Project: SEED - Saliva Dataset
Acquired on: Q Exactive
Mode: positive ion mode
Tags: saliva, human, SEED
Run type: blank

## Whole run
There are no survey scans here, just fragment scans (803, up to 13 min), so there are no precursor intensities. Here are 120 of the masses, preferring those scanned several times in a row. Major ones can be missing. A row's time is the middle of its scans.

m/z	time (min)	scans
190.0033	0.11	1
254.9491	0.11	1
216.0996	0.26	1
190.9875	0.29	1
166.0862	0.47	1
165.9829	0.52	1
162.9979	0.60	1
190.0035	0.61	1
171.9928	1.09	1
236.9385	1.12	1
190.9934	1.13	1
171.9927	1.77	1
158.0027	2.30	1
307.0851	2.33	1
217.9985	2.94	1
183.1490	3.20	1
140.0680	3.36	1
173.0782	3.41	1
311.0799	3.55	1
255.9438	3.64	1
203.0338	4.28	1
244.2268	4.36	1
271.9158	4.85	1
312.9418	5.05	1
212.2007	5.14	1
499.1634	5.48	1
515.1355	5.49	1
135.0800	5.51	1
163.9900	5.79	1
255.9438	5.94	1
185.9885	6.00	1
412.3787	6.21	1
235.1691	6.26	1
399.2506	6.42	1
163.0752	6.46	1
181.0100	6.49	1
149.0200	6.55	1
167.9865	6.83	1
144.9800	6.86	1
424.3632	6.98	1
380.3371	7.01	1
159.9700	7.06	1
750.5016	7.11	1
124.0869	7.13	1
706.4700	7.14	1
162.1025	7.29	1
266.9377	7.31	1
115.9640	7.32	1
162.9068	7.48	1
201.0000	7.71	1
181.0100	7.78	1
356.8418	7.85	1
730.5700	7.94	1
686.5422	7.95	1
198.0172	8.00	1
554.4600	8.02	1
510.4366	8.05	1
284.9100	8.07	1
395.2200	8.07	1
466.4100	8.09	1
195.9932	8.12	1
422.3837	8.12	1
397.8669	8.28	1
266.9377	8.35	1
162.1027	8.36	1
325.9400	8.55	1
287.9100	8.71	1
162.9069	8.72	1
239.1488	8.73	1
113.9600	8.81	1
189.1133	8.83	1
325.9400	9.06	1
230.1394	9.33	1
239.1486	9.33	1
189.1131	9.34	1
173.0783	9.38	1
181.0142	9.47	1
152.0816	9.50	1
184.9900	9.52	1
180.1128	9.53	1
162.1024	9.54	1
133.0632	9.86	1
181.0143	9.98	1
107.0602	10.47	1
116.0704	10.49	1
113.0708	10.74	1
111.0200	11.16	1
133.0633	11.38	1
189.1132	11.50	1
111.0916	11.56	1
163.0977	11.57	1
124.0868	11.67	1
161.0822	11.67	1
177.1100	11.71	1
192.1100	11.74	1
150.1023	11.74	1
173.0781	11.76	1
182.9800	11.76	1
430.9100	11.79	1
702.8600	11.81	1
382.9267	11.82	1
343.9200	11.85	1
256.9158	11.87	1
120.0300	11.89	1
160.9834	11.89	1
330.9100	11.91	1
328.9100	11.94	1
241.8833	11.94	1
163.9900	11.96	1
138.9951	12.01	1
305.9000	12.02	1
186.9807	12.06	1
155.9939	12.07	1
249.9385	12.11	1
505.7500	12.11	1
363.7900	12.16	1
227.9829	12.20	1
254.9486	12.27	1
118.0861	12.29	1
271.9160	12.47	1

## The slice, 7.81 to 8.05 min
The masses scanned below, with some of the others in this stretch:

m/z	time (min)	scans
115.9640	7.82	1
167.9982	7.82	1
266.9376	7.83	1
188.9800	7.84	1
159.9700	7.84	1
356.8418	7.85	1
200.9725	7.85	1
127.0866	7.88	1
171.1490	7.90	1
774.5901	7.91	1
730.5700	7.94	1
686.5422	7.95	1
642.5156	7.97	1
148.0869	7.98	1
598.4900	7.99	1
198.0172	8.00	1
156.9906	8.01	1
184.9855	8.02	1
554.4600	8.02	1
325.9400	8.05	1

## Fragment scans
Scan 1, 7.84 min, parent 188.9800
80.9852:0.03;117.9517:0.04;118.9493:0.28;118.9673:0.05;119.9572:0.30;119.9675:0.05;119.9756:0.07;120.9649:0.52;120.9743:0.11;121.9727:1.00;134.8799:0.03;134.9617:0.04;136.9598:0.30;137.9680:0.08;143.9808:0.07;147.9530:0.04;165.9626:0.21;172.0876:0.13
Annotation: Likely inorganic or metal-containing ion.

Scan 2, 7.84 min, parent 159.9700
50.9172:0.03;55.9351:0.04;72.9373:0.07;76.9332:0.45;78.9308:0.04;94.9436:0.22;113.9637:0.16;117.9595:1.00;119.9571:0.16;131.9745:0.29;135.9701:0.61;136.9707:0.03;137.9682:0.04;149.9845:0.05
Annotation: Likely inorganic or metal-containing ion.

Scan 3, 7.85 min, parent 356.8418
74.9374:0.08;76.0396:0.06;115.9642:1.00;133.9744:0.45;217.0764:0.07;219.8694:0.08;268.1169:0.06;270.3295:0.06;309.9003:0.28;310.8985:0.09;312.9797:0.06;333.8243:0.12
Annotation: Likely inorganic or metal-containing ion.

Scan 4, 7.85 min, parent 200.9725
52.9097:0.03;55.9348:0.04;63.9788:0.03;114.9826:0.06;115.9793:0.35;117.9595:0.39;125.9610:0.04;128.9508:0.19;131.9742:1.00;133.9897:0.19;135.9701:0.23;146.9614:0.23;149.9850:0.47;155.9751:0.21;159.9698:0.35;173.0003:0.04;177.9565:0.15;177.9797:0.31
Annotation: Likely inorganic or metal-containing ion.

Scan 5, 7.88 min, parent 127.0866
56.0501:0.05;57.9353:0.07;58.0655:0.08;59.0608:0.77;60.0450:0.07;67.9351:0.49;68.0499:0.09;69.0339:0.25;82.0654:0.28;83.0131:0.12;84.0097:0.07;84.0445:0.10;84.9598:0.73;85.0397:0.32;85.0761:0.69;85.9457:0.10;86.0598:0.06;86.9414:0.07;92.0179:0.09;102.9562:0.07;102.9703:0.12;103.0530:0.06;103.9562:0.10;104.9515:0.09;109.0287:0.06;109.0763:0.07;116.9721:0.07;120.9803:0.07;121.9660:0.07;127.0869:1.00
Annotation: C6H11N2O+; most likely C6H10N2O as [M+H]+. No structure assigned.
Assigned peaks:
  56.0501: C3H6N+ loss of C3H5NO
  58.0655: C3H8N+ loss of C3H3NO
  59.0608: C2H7N2+ loss of C4H4O
  60.0450: C2H6NO+ loss of C4H5N
  68.0499: C4H6N+ loss of C2H5NO
  69.0339: C4H5O+ loss of C2H6N2
  82.0654: C5H8N+ loss of CH3NO
  84.0445: C4H6NO+ loss of C2H5N
  85.0397: C3H5N2O+ loss of C3H6
  85.0761: C4H9N2+ loss of C2H2O
  86.0598: C4H8NO+ loss of C2H3N
  109.0763: C6H9N2+ loss of H2O
  127.0869: C6H11N2O+ precursor
Candidates for C6H10N2O [M+H]+, with the chance of each:
  2,4-dimethyl-4,5-dihydro-1H-pyrimidin-6-one, CC1=NC(C)CC(=O)N1 0.40
  1,4-dimethyl-4,5-dihydropyrimidin-6-one, CC1CC(=O)N(C)C=N1 0.05
  other 0.55

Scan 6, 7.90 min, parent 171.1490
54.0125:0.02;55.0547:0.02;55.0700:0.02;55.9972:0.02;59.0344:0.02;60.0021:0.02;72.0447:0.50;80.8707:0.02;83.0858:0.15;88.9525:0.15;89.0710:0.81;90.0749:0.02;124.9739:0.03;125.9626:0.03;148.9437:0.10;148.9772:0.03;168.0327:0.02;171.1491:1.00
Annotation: [M+H]+ of C9H18N2O; best candidate, uncertain: 3-Cyclohexyl-1,1-dimethylurea, CN(C)C(=O)NC1CCCCC1. A better scan would help confirm this.
Assigned peaks:
  72.0447: C3H6NO+ loss of C6H13N
  83.0858: C6H11+ loss of C3H8N2O
  89.0710: C3H9N2O+ loss of C6H10
  171.1491: C9H19N2O+ precursor
Candidates for C9H18N2O [M+H]+, with the chance of each:
  3-Cyclohexyl-1,1-dimethylurea, CN(C)C(=O)NC1CCCCC1 0.52
  other 0.48

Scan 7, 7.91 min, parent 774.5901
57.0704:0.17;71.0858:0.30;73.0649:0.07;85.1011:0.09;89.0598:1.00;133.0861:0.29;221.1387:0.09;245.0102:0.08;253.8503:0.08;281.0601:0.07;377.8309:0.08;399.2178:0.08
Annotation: [M+NH4]+ of C39H80O13; a weak lead is CCCCCCCCCCCCCCCOCCOCCOCCOCCOCCOCCOCCOCCOCCOCCOCCOCCO or something close to it.
Assigned peaks:
  57.0704: C4H9+
  71.0858: C5H11+
  73.0649: C4H9O+
  85.1011: C6H13+
  89.0598: C4H9O2+
  133.0861: C6H13O3+
  221.1387: C10H21O5+
Candidates for C39H80O13 [M+NH4]+, with the chance of each:
  CCCCCCCCCCCCCCCOCCOCCOCCOCCOCCOCCOCCOCCOCCOCCOCCOCCO 0.41
  CCCCCCCCCCCCCOCCOCCOCCOCCOCCOCCOCCOCCOCCOCCOCCOCCOCC 0.05
  other 0.54

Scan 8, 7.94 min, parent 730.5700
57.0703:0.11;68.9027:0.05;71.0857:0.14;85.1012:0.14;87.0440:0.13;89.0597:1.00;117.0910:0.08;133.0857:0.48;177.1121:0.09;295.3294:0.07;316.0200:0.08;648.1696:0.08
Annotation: [M+NH4]+ of C37H76O12; a weak lead is CCCCCCCCCCCCCCCOCCOCCOCCOCCOCCOCCOCCOCCOCCOCCOCCO or something close to it.
Assigned peaks:
  57.0703: C4H9+
  71.0857: C5H11+
  85.1012: C6H13+
  87.0440: C4H7O2+
  89.0597: C4H9O2+
  117.0910: C6H13O2+
  133.0857: C6H13O3+
  177.1121: C8H17O4+

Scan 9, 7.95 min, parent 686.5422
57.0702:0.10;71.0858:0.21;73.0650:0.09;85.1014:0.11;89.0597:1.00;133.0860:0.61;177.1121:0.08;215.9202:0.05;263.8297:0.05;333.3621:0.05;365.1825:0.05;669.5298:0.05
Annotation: [M+NH4]+ of C35H72O11; a weak lead is CCCCCCCCCCCCCCCOCCOCCOCCOCCOCCOCCOCCOCCOCCOCCO or something close to it.
Assigned peaks:
  57.0702: C4H9+
  71.0858: C5H11+
  73.0650: C4H9O+
  85.1014: C6H13+
  89.0597: C4H9O2+
  133.0860: C6H13O3+
  177.1121: C8H17O4+
  365.1825: C16H29O9+
Candidates for C35H72O11 [M+NH4]+, with the chance of each:
  CCCCCCCCCCCCCCCOCCOCCOCCOCCOCCOCCOCCOCCOCCOCCO 0.40
  other 0.60

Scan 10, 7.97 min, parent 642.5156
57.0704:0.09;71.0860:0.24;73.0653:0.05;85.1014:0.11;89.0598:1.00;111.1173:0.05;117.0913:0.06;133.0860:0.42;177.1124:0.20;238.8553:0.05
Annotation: [M+NH4]+ of C33H68O10; a weak lead is CCCCCCCCCCCCCCCOCCOCCOCCOCCOCCOCCOCCOCCOCCO or something close to it.
Assigned peaks:
  57.0704: C4H9+
  71.0860: C5H11+
  73.0653: C4H9O+
  85.1014: C6H13+
  89.0598: C4H9O2+
  111.1173: C8H15+
  117.0913: C6H13O2+
  133.0860: C6H13O3+
  177.1124: C8H17O4+

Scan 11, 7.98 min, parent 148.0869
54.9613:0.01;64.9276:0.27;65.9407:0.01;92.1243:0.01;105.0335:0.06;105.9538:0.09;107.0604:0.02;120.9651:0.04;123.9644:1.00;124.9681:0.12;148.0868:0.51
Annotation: Composition C8H10N3+; not identified further. A better scan would help confirm this. Much of the strong signal is not assigned to this ion.

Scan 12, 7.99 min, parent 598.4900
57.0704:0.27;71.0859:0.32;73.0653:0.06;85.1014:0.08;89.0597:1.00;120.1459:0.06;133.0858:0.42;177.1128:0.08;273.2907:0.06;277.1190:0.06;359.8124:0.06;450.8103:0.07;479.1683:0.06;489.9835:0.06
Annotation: [M+NH4]+ of C31H64O9; a weak lead is CCCCCCCCCCCCCCCOCCOCCOCCOCCOCCOCCOCCOCCO or something close to it.
Assigned peaks:
  57.0704: C4H9+
  71.0859: C5H11+
  73.0653: C4H9O+
  85.1014: C6H13+

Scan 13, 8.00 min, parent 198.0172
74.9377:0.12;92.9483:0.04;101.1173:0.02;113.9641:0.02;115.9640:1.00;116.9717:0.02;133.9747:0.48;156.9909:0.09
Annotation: Likely inorganic or metal-containing ion.

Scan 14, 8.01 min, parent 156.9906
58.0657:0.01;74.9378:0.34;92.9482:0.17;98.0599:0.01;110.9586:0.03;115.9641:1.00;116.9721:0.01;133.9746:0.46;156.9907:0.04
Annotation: Likely inorganic or metal-containing ion.

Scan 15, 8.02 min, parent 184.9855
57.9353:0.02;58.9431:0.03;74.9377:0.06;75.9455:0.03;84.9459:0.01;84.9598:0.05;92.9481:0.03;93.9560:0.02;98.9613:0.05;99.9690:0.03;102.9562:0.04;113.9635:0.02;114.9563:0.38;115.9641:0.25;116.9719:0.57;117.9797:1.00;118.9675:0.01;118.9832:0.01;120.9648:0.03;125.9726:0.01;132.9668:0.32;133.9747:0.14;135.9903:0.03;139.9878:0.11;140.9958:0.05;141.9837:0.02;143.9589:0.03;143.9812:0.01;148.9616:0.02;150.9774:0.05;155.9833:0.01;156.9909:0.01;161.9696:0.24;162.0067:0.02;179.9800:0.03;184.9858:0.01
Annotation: Likely inorganic or metal-containing ion.

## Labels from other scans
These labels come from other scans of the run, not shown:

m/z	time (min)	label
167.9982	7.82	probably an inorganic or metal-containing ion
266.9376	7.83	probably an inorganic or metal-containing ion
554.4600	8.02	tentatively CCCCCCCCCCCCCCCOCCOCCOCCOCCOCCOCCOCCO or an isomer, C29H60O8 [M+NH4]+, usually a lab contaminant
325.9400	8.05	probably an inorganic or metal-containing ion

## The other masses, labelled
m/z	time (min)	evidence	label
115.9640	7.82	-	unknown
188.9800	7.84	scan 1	probably an inorganic or metal-containing ion
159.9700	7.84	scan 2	probably an inorganic or metal-containing ion
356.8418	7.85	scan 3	probably an inorganic or metal-containing ion
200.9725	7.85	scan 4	probably an inorganic or metal-containing ion
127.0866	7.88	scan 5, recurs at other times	probably C6H10N2O [M+H]+ (perhaps background, or a peak's tail)
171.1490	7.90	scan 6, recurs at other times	tentatively 3-Cyclohexyl-1,1-dimethylurea, C9H18N2O [M+H]+ (perhaps background, or a peak's tail)
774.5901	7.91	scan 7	tentatively CCCCCCCCCCCCCCCOCCOCCOCCOCCOCCOCCOCCOCCOCCOCCOCCOCCO or an isomer, C39H80O13 [M+NH4]+, usually a lab contaminant
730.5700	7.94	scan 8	tentatively CCCCCCCCCCCCCCCOCCOCCOCCOCCOCCOCCOCCOCCOCCOCCOCCO or an isomer, C37H76O12 [M+NH4]+, usually a lab contaminant
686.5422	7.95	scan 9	tentatively CCCCCCCCCCCCCCCOCCOCCOCCOCCOCCOCCOCCOCCOCCOCCO or an isomer, C35H72O11 [M+NH4]+, usually a lab contaminant
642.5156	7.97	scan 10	tentatively CCCCCCCCCCCCCCCOCCOCCOCCOCCOCCOCCOCCOCCOCCO or an isomer, C33H68O10 [M+NH4]+, usually a lab contaminant
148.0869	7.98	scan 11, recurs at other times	probably C8H10N3+ (the spectrum may be mixed) (perhaps background, or a peak's tail)
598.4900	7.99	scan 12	tentatively CCCCCCCCCCCCCCCOCCOCCOCCOCCOCCOCCOCCOCCO or an isomer, C31H64O9 [M+NH4]+, usually a lab contaminant
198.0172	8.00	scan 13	probably an inorganic or metal-containing ion
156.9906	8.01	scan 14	probably an inorganic or metal-containing ion
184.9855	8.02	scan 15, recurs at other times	probably an inorganic or metal-containing ion (perhaps background, or a peak's tail)